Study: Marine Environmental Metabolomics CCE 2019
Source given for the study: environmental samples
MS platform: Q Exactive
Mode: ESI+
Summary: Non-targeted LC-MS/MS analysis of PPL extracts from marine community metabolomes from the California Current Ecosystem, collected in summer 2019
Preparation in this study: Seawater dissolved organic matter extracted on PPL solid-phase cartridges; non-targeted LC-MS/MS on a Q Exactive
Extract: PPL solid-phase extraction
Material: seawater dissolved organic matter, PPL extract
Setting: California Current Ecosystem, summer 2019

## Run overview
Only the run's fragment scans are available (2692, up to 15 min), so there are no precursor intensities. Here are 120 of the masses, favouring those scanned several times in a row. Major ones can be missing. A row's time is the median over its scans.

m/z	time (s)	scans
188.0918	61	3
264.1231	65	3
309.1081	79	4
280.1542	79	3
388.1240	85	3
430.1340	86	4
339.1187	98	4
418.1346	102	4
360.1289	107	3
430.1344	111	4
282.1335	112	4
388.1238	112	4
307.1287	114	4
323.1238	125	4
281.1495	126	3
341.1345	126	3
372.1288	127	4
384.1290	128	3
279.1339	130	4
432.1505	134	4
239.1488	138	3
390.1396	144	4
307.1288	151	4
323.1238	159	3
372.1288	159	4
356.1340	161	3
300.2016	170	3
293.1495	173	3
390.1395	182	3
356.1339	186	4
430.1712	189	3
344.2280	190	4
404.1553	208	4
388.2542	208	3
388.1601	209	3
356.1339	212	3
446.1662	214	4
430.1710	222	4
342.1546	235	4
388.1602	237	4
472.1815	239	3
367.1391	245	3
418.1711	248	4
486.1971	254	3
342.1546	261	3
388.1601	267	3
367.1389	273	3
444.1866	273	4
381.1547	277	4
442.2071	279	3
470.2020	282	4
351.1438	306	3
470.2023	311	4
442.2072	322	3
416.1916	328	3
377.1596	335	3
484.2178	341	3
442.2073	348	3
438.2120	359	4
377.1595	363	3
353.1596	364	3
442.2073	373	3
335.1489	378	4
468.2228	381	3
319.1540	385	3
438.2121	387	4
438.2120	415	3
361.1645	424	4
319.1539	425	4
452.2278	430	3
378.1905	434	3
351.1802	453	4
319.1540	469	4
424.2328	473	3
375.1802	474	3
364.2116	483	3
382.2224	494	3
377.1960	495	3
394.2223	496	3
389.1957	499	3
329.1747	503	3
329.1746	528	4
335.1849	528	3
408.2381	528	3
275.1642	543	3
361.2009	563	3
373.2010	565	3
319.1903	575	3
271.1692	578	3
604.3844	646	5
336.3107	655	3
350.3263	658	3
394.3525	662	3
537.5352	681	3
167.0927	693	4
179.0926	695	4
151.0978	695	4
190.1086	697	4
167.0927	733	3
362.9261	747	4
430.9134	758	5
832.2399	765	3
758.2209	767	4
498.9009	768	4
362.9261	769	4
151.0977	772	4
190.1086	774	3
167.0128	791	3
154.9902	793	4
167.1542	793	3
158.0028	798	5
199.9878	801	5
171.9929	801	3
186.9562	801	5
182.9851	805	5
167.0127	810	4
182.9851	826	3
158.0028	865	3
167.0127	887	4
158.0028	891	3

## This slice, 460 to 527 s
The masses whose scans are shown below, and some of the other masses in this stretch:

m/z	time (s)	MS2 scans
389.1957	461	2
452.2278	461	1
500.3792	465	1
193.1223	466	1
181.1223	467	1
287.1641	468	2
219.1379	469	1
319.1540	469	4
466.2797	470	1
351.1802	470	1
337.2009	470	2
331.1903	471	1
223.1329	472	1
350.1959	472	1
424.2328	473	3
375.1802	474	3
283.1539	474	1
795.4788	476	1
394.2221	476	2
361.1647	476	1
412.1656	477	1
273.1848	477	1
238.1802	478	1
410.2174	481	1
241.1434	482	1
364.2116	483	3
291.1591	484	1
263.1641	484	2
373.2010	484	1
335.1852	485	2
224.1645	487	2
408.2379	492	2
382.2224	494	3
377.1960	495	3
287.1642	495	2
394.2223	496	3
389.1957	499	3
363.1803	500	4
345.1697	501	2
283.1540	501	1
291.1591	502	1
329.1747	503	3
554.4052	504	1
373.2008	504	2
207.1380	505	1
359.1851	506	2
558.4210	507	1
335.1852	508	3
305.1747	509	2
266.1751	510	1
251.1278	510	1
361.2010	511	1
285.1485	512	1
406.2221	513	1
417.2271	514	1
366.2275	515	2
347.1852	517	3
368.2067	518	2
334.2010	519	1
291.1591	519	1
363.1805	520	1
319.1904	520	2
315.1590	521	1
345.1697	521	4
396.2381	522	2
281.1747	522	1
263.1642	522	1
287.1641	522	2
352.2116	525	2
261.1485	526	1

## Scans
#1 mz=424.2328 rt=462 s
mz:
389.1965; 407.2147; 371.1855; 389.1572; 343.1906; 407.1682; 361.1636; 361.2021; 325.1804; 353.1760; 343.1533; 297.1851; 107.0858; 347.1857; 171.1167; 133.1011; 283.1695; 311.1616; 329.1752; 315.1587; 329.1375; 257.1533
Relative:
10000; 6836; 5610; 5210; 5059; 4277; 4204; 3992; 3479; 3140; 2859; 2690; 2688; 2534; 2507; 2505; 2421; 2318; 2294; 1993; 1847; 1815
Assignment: C22H34NO7+; most likely C22H30O7 as [M+NH4]+. No structure assigned. Confidence 0.97.
Peak assignments: 107.0858 C8H11+; 171.1167 C13H15+; 283.1695 C19H23O2+; 297.1851 C20H25O2+; 325.1804 C21H25O3+; 329.1752 C20H25O4+; 343.1906 C21H27O4+; 347.1857 C20H27O5+ loss of C2H7NO2; 353.1760 C22H25O4+; 361.2021 C21H29O5+ loss of CH5NO2; 371.1855 C22H27O5+ loss of 2 H2O + NH3; 389.1965 C22H29O6+ loss of H2O + NH3

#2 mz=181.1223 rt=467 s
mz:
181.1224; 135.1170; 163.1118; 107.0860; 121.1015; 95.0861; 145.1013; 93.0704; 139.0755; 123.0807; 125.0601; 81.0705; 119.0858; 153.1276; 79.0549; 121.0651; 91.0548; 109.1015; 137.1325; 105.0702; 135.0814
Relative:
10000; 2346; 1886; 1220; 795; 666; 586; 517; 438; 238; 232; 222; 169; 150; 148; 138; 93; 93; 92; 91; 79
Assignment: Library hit: Dihydroactinidiolide; C11H16O2; [M+H]+; CC1(C)CCCC2(C)OC(=O)C=C12.
Peak assignments: 79.0549 C6H7+; 81.0705 C6H9+; 91.0548 C7H7+ loss of C4H10O2; 93.0704 C7H9+ loss of C4H8O2; 95.0861 C7H11+ loss of C4H6O2; 105.0702 C8H9+ loss of C3H8O2; 107.0860 C8H11+ loss of C3H6O2; 109.1015 C8H13+ loss of C3H4O2; 119.0858 C9H11+ loss of C2H6O2; 121.0651 C8H9O+ loss of C3H8O; 121.1015 C9H13+ loss of C2H4O2; 123.0807 C8H11O+ loss of C3H6O; 125.0601 C7H9O2+ loss of C4H8; 135.1170 C10H15+ loss of CH2O2; 137.1325 C10H17+ loss of CO2; 139.0755 C8H11O2+ loss of C3H6; 153.1276 C10H17O+ loss of CO; 163.1118 C11H15O+ loss of H2O; 181.1224 C11H17O2+ precursor

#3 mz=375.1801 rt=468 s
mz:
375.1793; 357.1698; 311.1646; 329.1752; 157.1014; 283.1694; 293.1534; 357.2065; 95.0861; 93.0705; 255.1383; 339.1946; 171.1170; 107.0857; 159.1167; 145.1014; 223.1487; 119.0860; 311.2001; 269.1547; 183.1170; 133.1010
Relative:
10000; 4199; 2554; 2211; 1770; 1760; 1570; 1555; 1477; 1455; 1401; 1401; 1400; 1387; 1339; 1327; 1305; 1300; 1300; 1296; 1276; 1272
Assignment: The ion is C21H27O6+. Confidence 1.00.
Peak assignments: 93.0705 C7H9+; 95.0861 C7H11+; 107.0857 C8H11+; 119.0860 C9H11+; 159.1167 C12H15+; 171.1170 C13H15+; 183.1170 C14H15+; 223.1487 C17H19+; 255.1383 C17H19O2+; 269.1547 C18H21O2+; 283.1694 C19H23O2+ loss of C2H4O4; 293.1534 C20H21O2+; 311.1646 C20H23O3+ loss of CH2O2 + H2O; 329.1752 C20H25O4+ loss of CH2O2; 357.1698 C21H25O5+ loss of H2O; 375.1793 C21H27O6+ precursor

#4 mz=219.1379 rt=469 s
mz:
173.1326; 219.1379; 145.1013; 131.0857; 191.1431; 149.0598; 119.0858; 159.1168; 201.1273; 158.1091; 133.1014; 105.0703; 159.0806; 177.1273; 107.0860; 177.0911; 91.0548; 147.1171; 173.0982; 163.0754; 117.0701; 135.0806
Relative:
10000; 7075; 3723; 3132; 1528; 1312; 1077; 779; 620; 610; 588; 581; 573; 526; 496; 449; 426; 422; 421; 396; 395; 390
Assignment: The ion is C14H19O2+. Confidence 1.00.
Peak assignments: 91.0548 C7H7+; 105.0703 C8H9+; 107.0860 C8H11+; 119.0858 C9H11+; 131.0857 C10H11+ loss of C4H8O2; 147.1171 C11H15+ loss of C3H4O2; 149.0598 C9H9O2+ loss of C5H10; 159.0806 C11H11O+ loss of C3H8O; 159.1168 C12H15+ loss of C2H4O2; 173.1326 C13H17+ loss of CH2O2; 177.0911 C11H13O2+ loss of C3H6; 177.1273 C12H17O+ loss of C2H2O; 191.1431 C13H19O+ loss of CO; 201.1273 C14H17O+ loss of H2O; 219.1379 C14H19O2+ precursor

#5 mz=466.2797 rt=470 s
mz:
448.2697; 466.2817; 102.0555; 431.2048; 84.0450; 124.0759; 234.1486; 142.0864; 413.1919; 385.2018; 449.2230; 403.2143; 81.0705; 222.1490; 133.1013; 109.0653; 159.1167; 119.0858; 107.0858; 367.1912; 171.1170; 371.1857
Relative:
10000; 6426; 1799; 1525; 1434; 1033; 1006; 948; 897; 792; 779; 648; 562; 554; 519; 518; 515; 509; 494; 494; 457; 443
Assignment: The ion is C25H40NO7+. Confidence 1.00.
Peak assignments: 81.0705 C6H9+; 84.0450 C4H6NO+; 102.0555 C4H8NO2+; 107.0858 C8H11+; 109.0653 C7H9O+; 119.0858 C9H11+; 124.0759 C7H10NO+; 142.0864 C7H12NO2+; 159.1167 C12H15+; 171.1170 C13H15+; 222.1490 C13H20NO2+; 234.1486 C14H20NO2+; 367.1912 C23H27O4+; 371.1857 C22H27O5+; 385.2018 C23H29O5+; 448.2697 C25H38NO6+ loss of H2O; 466.2817 C25H40NO7+ precursor

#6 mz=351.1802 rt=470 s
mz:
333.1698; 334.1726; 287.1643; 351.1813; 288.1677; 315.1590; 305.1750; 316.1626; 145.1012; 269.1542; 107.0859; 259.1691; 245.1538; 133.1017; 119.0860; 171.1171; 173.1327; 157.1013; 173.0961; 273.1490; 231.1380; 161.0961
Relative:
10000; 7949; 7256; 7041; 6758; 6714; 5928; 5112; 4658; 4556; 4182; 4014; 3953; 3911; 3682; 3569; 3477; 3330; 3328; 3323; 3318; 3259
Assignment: C19H27O6+; most likely C19H26O6 as [M+H]+. No structure assigned. Confidence 0.86.
Peak assignments: 107.0859 C8H11+; 119.0860 C9H11+; 161.0961 C11H13O+; 171.1171 C13H15+; 173.1327 C13H17+; 231.1380 C15H19O2+; 245.1538 C16H21O2+; 259.1691 C17H23O2+ loss of C2H4O4; 269.1542 C18H21O2+; 273.1490 C17H21O3+ loss of C2H6O3; 287.1643 C18H23O3+ loss of CH2O2 + H2O; 305.1750 C18H25O4+ loss of CH2O2; 315.1590 C19H23O4+ loss of 2 H2O; 333.1698 C19H25O5+ loss of H2O; 351.1813 C19H27O6+ precursor

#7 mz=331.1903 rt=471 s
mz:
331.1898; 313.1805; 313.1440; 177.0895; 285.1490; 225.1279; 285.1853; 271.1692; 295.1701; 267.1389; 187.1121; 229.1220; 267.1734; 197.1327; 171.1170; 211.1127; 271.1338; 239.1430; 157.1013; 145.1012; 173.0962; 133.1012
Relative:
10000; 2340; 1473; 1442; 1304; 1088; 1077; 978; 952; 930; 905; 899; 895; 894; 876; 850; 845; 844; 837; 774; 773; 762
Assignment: The ion is C20H27O4+. Confidence 1.00.
Peak assignments: 171.1170 C13H15+; 187.1121 C13H15O+; 197.1327 C15H17+; 211.1127 C15H15O+; 225.1279 C16H17O+; 229.1220 C15H17O2+; 239.1430 C17H19O+ loss of C3H8O3; 267.1389 C18H19O2+; 271.1338 C17H19O3+ loss of C3H8O; 271.1692 C18H23O2+ loss of C2H4O2; 285.1490 C18H21O3+ loss of C2H6O; 285.1853 C19H25O2+ loss of CH2O2; 295.1701 C20H23O2+ loss of 2 H2O; 313.1805 C20H25O3+ loss of H2O; 331.1898 C20H27O4+ precursor

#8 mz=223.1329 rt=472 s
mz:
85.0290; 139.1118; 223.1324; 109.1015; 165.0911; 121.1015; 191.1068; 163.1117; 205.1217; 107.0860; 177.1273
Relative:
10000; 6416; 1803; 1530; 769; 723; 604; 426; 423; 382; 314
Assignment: The ion is C13H19O3+. Confidence 1.00.
Peak assignments: 85.0290 C4H5O2+; 109.1015 C8H13+; 121.1015 C9H13+; 139.1118 C9H15O+ loss of C4H4O2; 163.1117 C11H15O+ loss of C2H4O2; 165.0911 C10H13O2+ loss of C3H6O; 191.1068 C12H15O2+ loss of CH4O; 223.1324 C13H19O3+ precursor

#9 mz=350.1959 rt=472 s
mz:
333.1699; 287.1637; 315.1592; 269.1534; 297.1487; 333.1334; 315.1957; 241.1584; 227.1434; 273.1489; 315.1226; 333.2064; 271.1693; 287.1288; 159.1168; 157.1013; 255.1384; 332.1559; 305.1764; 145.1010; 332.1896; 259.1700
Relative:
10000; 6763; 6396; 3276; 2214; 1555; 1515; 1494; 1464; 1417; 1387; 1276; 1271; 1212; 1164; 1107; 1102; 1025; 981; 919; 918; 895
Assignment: C19H28NO5+; most likely C19H24O5 as [M+NH4]+. No structure assigned. Confidence 0.98.
Peak assignments: 159.1168 C12H15+; 227.1434 C16H19O+; 241.1584 C17H21O+; 255.1384 C17H19O2+; 259.1700 C17H23O2+ loss of C2H5NO3; 269.1534 C18H21O2+; 271.1693 C18H23O2+ loss of CH5NO3; 273.1489 C17H21O3+ loss of C2H7NO2; 287.1288 C17H19O4+; 297.1487 C19H21O3+ loss of 2 H2O + NH3; 305.1764 C18H25O4+ loss of CH3NO; 315.1592 C19H23O4+ loss of H2O + NH3; 333.1699 C19H25O5+ loss of NH3

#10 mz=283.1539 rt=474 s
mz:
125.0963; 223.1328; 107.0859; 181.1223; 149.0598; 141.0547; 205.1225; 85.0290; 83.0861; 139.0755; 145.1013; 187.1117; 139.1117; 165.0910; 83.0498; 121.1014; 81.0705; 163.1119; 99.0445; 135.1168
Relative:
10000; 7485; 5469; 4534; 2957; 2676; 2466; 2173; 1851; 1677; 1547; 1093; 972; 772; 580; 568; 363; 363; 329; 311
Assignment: C15H23O5+; most likely C15H22O5 as [M+H]+. No structure assigned. Confidence 0.89.
Peak assignments: 83.0498 C5H7O+; 83.0861 C6H11+; 85.0290 C4H5O2+; 107.0859 C8H11+; 121.1014 C9H13+; 125.0963 C8H13O+; 139.0755 C8H11O2+; 139.1117 C9H15O+; 141.0547 C7H9O3+; 149.0598 C9H9O2+; 165.0910 C10H13O2+; 181.1223 C11H17O2+; 187.1117 C13H15O+; 205.1225 C13H17O2+ loss of C2H6O3; 223.1328 C13H19O3+ loss of C2H4O2

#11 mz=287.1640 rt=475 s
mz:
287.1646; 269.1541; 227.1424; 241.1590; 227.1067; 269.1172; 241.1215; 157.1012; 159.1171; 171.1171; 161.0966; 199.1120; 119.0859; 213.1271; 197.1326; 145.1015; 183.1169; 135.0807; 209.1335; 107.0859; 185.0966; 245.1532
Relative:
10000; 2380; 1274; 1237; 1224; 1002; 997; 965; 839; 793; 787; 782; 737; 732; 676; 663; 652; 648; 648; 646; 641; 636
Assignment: The ion is C18H23O3+. Confidence 1.00.
Peak assignments: 107.0859 C8H11+; 119.0859 C9H11+; 135.0807 C9H11O+; 159.1171 C12H15+; 161.0966 C11H13O+; 171.1171 C13H15+; 183.1169 C14H15+; 185.0966 C13H13O+; 197.1326 C15H17+ loss of C3H6O3; 199.1120 C14H15O+ loss of C4H8O2; 209.1335 C16H17+ loss of C2H6O3; 213.1271 C15H17O+ loss of C3H6O2; 227.1067 C15H15O2+ loss of C3H8O; 241.1590 C17H21O+ loss of CH2O2; 269.1541 C18H21O2+ loss of H2O; 287.1646 C18H23O3+ precursor

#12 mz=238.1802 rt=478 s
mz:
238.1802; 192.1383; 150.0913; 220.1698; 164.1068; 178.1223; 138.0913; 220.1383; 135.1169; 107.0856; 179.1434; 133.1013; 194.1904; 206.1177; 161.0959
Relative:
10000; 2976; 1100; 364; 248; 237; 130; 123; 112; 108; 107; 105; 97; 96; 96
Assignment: The ion is C14H24NO2+. Confidence 0.99.
Peak assignments: 138.0913 C8H12NO+; 150.0913 C9H12NO+ loss of C5H12O; 164.1068 C10H14NO+ loss of C4H10O; 178.1223 C11H16NO+ loss of C3H8O; 192.1383 C12H18NO+ loss of C2H6O; 220.1698 C14H22NO+ loss of H2O; 238.1802 C14H24NO2+ precursor

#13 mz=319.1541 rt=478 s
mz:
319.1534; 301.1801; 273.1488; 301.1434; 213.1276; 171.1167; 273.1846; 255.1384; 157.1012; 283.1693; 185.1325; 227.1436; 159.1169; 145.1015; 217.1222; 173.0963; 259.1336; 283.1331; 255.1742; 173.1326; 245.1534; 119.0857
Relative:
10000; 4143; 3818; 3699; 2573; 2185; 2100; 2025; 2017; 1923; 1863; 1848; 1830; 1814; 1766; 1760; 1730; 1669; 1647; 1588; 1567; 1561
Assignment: The ion is C18H23O5+. Confidence 1.00.
Peak assignments: 119.0857 C9H11+; 159.1169 C12H15+; 171.1167 C13H15+; 173.1326 C13H17+; 185.1325 C14H17+; 213.1276 C15H17O+; 217.1222 C14H17O2+; 227.1436 C16H19O+ loss of C2H4O4; 245.1534 C16H21O2+ loss of C2H2O3; 255.1384 C17H19O2+ loss of CH2O2 + H2O; 259.1336 C16H19O3+ loss of C2H4O2; 273.1488 C17H21O3+ loss of CH2O2; 283.1331 C18H19O3+ loss of 2 H2O; 301.1434 C18H21O4+ loss of H2O; 319.1534 C18H23O5+ precursor

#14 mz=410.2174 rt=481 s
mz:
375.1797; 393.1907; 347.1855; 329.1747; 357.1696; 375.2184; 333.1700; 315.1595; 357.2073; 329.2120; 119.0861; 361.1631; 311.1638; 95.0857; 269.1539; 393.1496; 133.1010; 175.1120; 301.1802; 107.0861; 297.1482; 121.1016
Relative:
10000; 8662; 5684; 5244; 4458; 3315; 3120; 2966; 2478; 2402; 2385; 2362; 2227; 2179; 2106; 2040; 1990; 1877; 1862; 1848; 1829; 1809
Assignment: C21H32NO7+; most likely C21H28O7 as [M+NH4]+. No structure assigned. Confidence 0.98.
Peak assignments: 95.0857 C7H11+; 107.0861 C8H11+; 119.0861 C9H11+; 121.1016 C9H13+; 175.1120 C12H15O+; 269.1539 C18H21O2+; 297.1482 C19H21O3+; 301.1802 C19H25O3+; 315.1595 C19H23O4+; 329.1747 C20H25O4+; 333.1700 C19H25O5+ loss of C2H7NO2; 347.1855 C20H27O5+ loss of CH5NO2; 357.1696 C21H25O5+ loss of 2 H2O + NH3; 393.1907 C21H29O7+ loss of NH3

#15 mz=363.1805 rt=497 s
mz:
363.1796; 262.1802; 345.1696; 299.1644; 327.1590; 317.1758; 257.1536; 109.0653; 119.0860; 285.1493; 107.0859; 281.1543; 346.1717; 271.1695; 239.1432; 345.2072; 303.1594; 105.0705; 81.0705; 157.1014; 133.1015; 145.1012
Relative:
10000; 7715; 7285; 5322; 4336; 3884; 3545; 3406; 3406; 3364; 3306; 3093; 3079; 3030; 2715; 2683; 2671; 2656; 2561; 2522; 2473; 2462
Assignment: C20H27O6+; most likely C20H26O6 as [M+H]+. No structure assigned. Confidence 0.92.
Peak assignments: 81.0705 C6H9+; 105.0705 C8H9+; 107.0859 C8H11+; 109.0653 C7H9O+; 119.0860 C9H11+; 239.1432 C17H19O+; 257.1536 C17H21O2+; 271.1695 C18H23O2+ loss of C2H4O4; 281.1543 C19H21O2+; 285.1493 C18H21O3+ loss of C2H6O3; 299.1644 C19H23O3+ loss of CH2O2 + H2O; 303.1594 C18H23O4+ loss of C2H4O2; 317.1758 C19H25O4+ loss of CH2O2; 327.1590 C20H23O4+ loss of 2 H2O; 345.1696 C20H25O5+ loss of H2O; 363.1796 C20H27O6+ precursor

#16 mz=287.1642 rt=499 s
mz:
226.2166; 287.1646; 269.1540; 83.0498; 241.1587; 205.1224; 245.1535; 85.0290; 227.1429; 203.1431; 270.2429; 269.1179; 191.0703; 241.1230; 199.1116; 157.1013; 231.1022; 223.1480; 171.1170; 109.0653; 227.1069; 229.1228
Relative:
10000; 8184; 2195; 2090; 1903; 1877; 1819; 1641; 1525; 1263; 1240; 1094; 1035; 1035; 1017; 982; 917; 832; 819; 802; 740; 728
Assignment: The ion is C18H23O3+. Confidence 0.99.
Peak assignments: 83.0498 C5H7O+; 85.0290 C4H5O2+; 109.0653 C7H9O+; 171.1170 C13H15+; 191.0703 C11H11O3+ loss of C7H12; 199.1116 C14H15O+ loss of C4H8O2; 203.1431 C14H19O+ loss of C4H4O2; 205.1224 C13H17O2+ loss of C5H6O; 223.1480 C17H19+ loss of CH2O2 + H2O; 227.1069 C15H15O2+ loss of C3H8O; 227.1429 C16H19O+ loss of C2H4O2; 229.1228 C15H17O2+ loss of C3H6O; 231.1022 C14H15O3+ loss of C4H8; 241.1230 C16H17O2+ loss of C2H6O; 241.1587 C17H21O+ loss of CH2O2; 245.1535 C16H21O2+ loss of C2H2O; 269.1540 C18H21O2+ loss of H2O; 287.1646 C18H23O3+ precursor

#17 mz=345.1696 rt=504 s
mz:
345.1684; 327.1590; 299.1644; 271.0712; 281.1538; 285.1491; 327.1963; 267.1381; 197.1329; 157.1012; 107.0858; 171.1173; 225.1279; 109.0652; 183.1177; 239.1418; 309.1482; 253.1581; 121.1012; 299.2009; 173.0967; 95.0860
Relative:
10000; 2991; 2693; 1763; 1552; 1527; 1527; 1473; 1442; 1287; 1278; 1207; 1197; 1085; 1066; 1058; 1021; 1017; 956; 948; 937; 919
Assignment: Mass differences fit H2O to 327.1590, CH2O2 to 299.1644, C2H4O2 to 285.1491, CH2O2 + H2O to 281.1538. Small ions: 171.1173 C13H15+, 121.1012 C9H13+, 109.0652 C7H9O+, 107.0858 C8H11+, 95.0860 C7H11+.

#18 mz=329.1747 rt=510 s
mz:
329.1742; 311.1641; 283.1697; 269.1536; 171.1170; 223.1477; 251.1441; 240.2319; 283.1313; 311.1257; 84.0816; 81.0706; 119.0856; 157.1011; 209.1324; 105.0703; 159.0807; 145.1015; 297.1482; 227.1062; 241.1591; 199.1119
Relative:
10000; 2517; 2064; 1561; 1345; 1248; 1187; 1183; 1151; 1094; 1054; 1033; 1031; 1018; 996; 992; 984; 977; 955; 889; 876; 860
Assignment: Mass differences fit H2O to 311.1641, CH2O2 to 283.1697, C2H4O2 to 269.1536. Small ions: 171.1170 C13H15+, 119.0856 C9H11+, 105.0703 C8H9+, 84.0816 C5H10N+, 81.0706 C6H9+.

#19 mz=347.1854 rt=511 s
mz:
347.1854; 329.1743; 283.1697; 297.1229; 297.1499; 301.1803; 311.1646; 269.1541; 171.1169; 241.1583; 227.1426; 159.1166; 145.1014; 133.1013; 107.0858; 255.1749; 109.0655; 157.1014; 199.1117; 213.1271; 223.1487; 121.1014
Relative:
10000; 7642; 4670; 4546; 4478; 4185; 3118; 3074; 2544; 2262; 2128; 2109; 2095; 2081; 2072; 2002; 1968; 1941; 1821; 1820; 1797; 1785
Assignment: The ion is C20H27O5+. Confidence 1.00.
Peak assignments: 107.0858 C8H11+; 109.0655 C7H9O+; 121.1014 C9H13+; 159.1166 C12H15+; 171.1169 C13H15+; 199.1117 C14H15O+; 213.1271 C15H17O+; 223.1487 C17H19+; 255.1749 C18H23O+ loss of C2H4O4; 269.1541 C18H21O2+ loss of C2H6O3; 283.1697 C19H23O2+ loss of CH2O2 + H2O; 297.1499 C19H21O3+; 301.1803 C19H25O3+ loss of CH2O2; 311.1646 C20H23O3+ loss of 2 H2O; 347.1854 C20H27O5+ precursor

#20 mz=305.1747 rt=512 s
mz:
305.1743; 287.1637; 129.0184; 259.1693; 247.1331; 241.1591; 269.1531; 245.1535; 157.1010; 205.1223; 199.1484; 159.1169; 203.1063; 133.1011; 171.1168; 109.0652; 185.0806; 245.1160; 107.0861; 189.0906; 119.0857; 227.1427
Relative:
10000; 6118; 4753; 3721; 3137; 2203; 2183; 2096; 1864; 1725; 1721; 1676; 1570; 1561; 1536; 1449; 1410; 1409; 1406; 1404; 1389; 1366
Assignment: The ion is C18H25O4+. Confidence 1.00.
Peak assignments: 107.0861 C8H11+; 109.0652 C7H9O+; 119.0857 C9H11+; 129.0184 C5H5O4+; 159.1169 C12H15+; 171.1168 C13H15+; 185.0806 C9H13O4+; 189.0906 C12H13O2+; 199.1484 C15H19+; 203.1063 C13H15O2+; 205.1223 C13H17O2+; 227.1427 C16H19O+ loss of C2H6O3; 241.1591 C17H21O+ loss of CH2O2 + H2O; 245.1535 C16H21O2+ loss of C2H4O2; 247.1331 C15H19O3+ loss of C3H6O; 259.1693 C17H23O2+ loss of CH2O2; 305.1743 C18H25O4+ precursor

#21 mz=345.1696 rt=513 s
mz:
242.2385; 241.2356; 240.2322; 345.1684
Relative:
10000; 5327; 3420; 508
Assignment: The ion is C20H25O5+. This scan alone may not settle the call. Much of the strong signal is not assigned to this ion.

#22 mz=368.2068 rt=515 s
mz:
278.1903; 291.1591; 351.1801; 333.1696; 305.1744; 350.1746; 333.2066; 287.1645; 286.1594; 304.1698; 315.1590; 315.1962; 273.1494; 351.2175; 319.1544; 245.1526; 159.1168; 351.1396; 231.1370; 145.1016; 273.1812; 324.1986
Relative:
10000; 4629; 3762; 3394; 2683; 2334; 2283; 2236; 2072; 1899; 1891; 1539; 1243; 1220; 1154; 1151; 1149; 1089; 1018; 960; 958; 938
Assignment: C19H30NO6+; most likely C19H26O6 as [M+NH4]+. No structure assigned. This scan alone may not settle the call. Confidence 0.93.
Peak assignments: 159.1168 C12H15+; 273.1494 C17H21O3+; 287.1645 C18H23O3+; 291.1591 C17H23O4+ loss of C2H7NO2; 305.1744 C18H25O4+ loss of CH5NO2; 315.1590 C19H23O4+ loss of 2 H2O + NH3; 319.1544 C18H23O5+; 333.1696 C19H25O5+ loss of H2O + NH3; 350.1746 C19H26O6+•; 351.1801 C19H27O6+ loss of NH3

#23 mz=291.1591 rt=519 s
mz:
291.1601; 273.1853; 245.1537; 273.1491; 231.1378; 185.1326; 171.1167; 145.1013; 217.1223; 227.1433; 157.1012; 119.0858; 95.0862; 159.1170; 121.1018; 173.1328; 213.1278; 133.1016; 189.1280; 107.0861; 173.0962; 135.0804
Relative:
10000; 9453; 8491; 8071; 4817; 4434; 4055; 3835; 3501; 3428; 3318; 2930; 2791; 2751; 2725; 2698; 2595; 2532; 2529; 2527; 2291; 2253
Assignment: The ion is C17H23O4+. Confidence 1.00.
Peak assignments: 95.0862 C7H11+; 107.0861 C8H11+; 119.0858 C9H11+; 121.1018 C9H13+; 135.0804 C9H11O+; 159.1170 C12H15+; 171.1167 C13H15+; 173.1328 C13H17+; 185.1326 C14H17+; 189.1280 C13H17O+; 213.1278 C15H17O+ loss of C2H6O3; 217.1223 C14H17O2+ loss of C3H6O2; 227.1433 C16H19O+ loss of CH2O2 + H2O; 231.1378 C15H19O2+ loss of C2H4O2; 245.1537 C16H21O2+ loss of CH2O2; 273.1491 C17H21O3+ loss of H2O; 291.1601 C17H23O4+ precursor

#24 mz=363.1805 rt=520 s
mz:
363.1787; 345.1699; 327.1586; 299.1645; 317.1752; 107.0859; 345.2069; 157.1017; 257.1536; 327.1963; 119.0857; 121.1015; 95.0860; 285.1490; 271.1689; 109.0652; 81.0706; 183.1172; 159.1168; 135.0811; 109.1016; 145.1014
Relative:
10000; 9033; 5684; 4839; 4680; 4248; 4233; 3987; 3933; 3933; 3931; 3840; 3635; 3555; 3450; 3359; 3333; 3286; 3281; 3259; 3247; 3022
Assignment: Mass differences fit H2O to 345.1699, CH2O2 to 317.1752, CH2O2 + H2O to 299.1645, C6H12O6 to 183.1172. Small ions: 159.1168 C12H15+, 135.0811 C9H11O+, 121.1015 C9H13+, 119.0857 C9H11+, 109.1016 C8H13+, 109.0652 C7H9O+, 107.0859 C8H11+, 95.0860 C7H11+, 81.0706 C6H9+.

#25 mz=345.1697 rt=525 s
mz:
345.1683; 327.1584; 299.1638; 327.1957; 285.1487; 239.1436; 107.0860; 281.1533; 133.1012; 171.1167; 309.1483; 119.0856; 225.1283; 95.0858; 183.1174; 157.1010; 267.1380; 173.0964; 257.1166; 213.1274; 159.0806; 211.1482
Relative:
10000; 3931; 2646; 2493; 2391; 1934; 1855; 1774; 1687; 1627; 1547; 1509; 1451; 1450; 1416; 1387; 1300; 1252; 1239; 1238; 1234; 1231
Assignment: Mass differences fit C2H4O2 to 285.1487, C5H8O4 to 213.1274, C6H10O5 to 183.1174. Small ions: 171.1167 C13H15+, 119.0856 C9H11+, 107.0860 C8H11+, 95.0858 C7H11+.

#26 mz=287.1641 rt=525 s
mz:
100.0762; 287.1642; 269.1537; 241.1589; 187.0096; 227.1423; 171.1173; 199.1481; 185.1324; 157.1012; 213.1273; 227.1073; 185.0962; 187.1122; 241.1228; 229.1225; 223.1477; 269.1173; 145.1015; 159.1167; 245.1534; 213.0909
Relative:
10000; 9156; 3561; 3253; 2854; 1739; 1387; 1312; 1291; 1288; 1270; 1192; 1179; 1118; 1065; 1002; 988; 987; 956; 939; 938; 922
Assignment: The ion is C18H23O3+. Confidence 1.00.
Peak assignments: 159.1167 C12H15+; 171.1173 C13H15+; 185.0962 C13H13O+; 185.1324 C14H17+; 187.1122 C13H15O+; 199.1481 C15H19+ loss of C3H4O3; 213.0909 C14H13O2+ loss of C4H10O; 213.1273 C15H17O+ loss of C3H6O2; 227.1073 C15H15O2+ loss of C3H8O; 229.1225 C15H17O2+ loss of C3H6O; 241.1228 C16H17O2+ loss of C2H6O; 241.1589 C17H21O+ loss of CH2O2; 245.1534 C16H21O2+ loss of C2H2O; 269.1537 C18H21O2+ loss of H2O; 287.1642 C18H23O3+ precursor

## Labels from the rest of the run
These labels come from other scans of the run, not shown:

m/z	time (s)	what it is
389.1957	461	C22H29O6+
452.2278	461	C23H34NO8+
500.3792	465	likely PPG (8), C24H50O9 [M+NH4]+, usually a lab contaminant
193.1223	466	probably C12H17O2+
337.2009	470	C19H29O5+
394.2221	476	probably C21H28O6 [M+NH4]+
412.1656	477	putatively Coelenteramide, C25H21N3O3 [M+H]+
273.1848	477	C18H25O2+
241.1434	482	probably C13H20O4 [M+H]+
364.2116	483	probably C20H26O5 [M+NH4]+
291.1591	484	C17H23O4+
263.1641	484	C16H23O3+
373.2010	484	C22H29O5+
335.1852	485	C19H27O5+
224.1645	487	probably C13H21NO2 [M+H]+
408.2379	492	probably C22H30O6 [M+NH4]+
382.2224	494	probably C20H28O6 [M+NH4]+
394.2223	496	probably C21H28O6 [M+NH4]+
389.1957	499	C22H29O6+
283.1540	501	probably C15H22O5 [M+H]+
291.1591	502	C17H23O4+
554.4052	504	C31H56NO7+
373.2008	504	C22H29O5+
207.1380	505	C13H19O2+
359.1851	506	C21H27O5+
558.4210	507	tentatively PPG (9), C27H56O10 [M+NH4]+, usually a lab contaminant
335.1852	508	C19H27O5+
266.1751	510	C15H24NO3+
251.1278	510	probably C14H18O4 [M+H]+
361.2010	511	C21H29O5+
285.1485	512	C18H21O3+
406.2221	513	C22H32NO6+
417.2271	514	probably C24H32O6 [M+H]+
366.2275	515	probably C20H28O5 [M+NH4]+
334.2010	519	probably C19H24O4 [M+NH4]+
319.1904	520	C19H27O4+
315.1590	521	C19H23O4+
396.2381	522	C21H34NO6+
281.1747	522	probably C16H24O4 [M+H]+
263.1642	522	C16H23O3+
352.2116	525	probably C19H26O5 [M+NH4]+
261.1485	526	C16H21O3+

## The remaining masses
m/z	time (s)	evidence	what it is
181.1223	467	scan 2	putatively Dihydroactinidiolide, C11H16O2 [M+H]+
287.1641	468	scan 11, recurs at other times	C18H23O3+ (perhaps background, or a peak's tail)
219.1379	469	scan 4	C14H19O2+
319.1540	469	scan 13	C18H23O5+
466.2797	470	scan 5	C25H40NO7+
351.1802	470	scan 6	probably C19H26O6 [M+H]+
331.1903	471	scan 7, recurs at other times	C20H27O4+ (perhaps background, or a peak's tail)
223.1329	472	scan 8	C13H19O3+
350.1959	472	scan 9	probably C19H24O5 [M+NH4]+
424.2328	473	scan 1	probably C22H30O7 [M+NH4]+
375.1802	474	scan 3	C21H27O6+
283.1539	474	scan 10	probably C15H22O5 [M+H]+
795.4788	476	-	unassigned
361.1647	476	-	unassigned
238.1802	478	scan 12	C14H24NO2+
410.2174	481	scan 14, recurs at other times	probably C21H28O7 [M+NH4]+ (perhaps background, or a peak's tail)
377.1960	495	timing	probably [M+H]+ of the molecule that gives 394.2223 (C21H28O6)
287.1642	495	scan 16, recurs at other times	C18H23O3+ (perhaps background, or a peak's tail)
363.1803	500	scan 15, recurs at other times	probably C20H26O6 [M+H]+ (perhaps background, or a peak's tail)
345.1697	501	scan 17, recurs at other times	unassigned (perhaps background, or a peak's tail)
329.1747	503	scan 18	unassigned
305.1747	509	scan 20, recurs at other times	C18H25O4+ (perhaps background, or a peak's tail)
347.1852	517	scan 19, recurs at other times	C20H27O5+ (perhaps background, or a peak's tail)
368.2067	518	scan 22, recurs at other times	probably C19H26O6 [M+NH4]+ (perhaps background, or a peak's tail)
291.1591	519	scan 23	C17H23O4+
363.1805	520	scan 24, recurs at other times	unassigned (perhaps background, or a peak's tail)
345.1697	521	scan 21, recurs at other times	probably C20H25O5+ (the spectrum may be mixed) (perhaps background, or a peak's tail)
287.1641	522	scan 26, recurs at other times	C18H23O3+ (perhaps background, or a peak's tail)

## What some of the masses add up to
- At 496 s, 2 masses probably come from one molecule, C21H28O6: 394.2223 [M+NH4]+ and 377.1960 [M+H]+.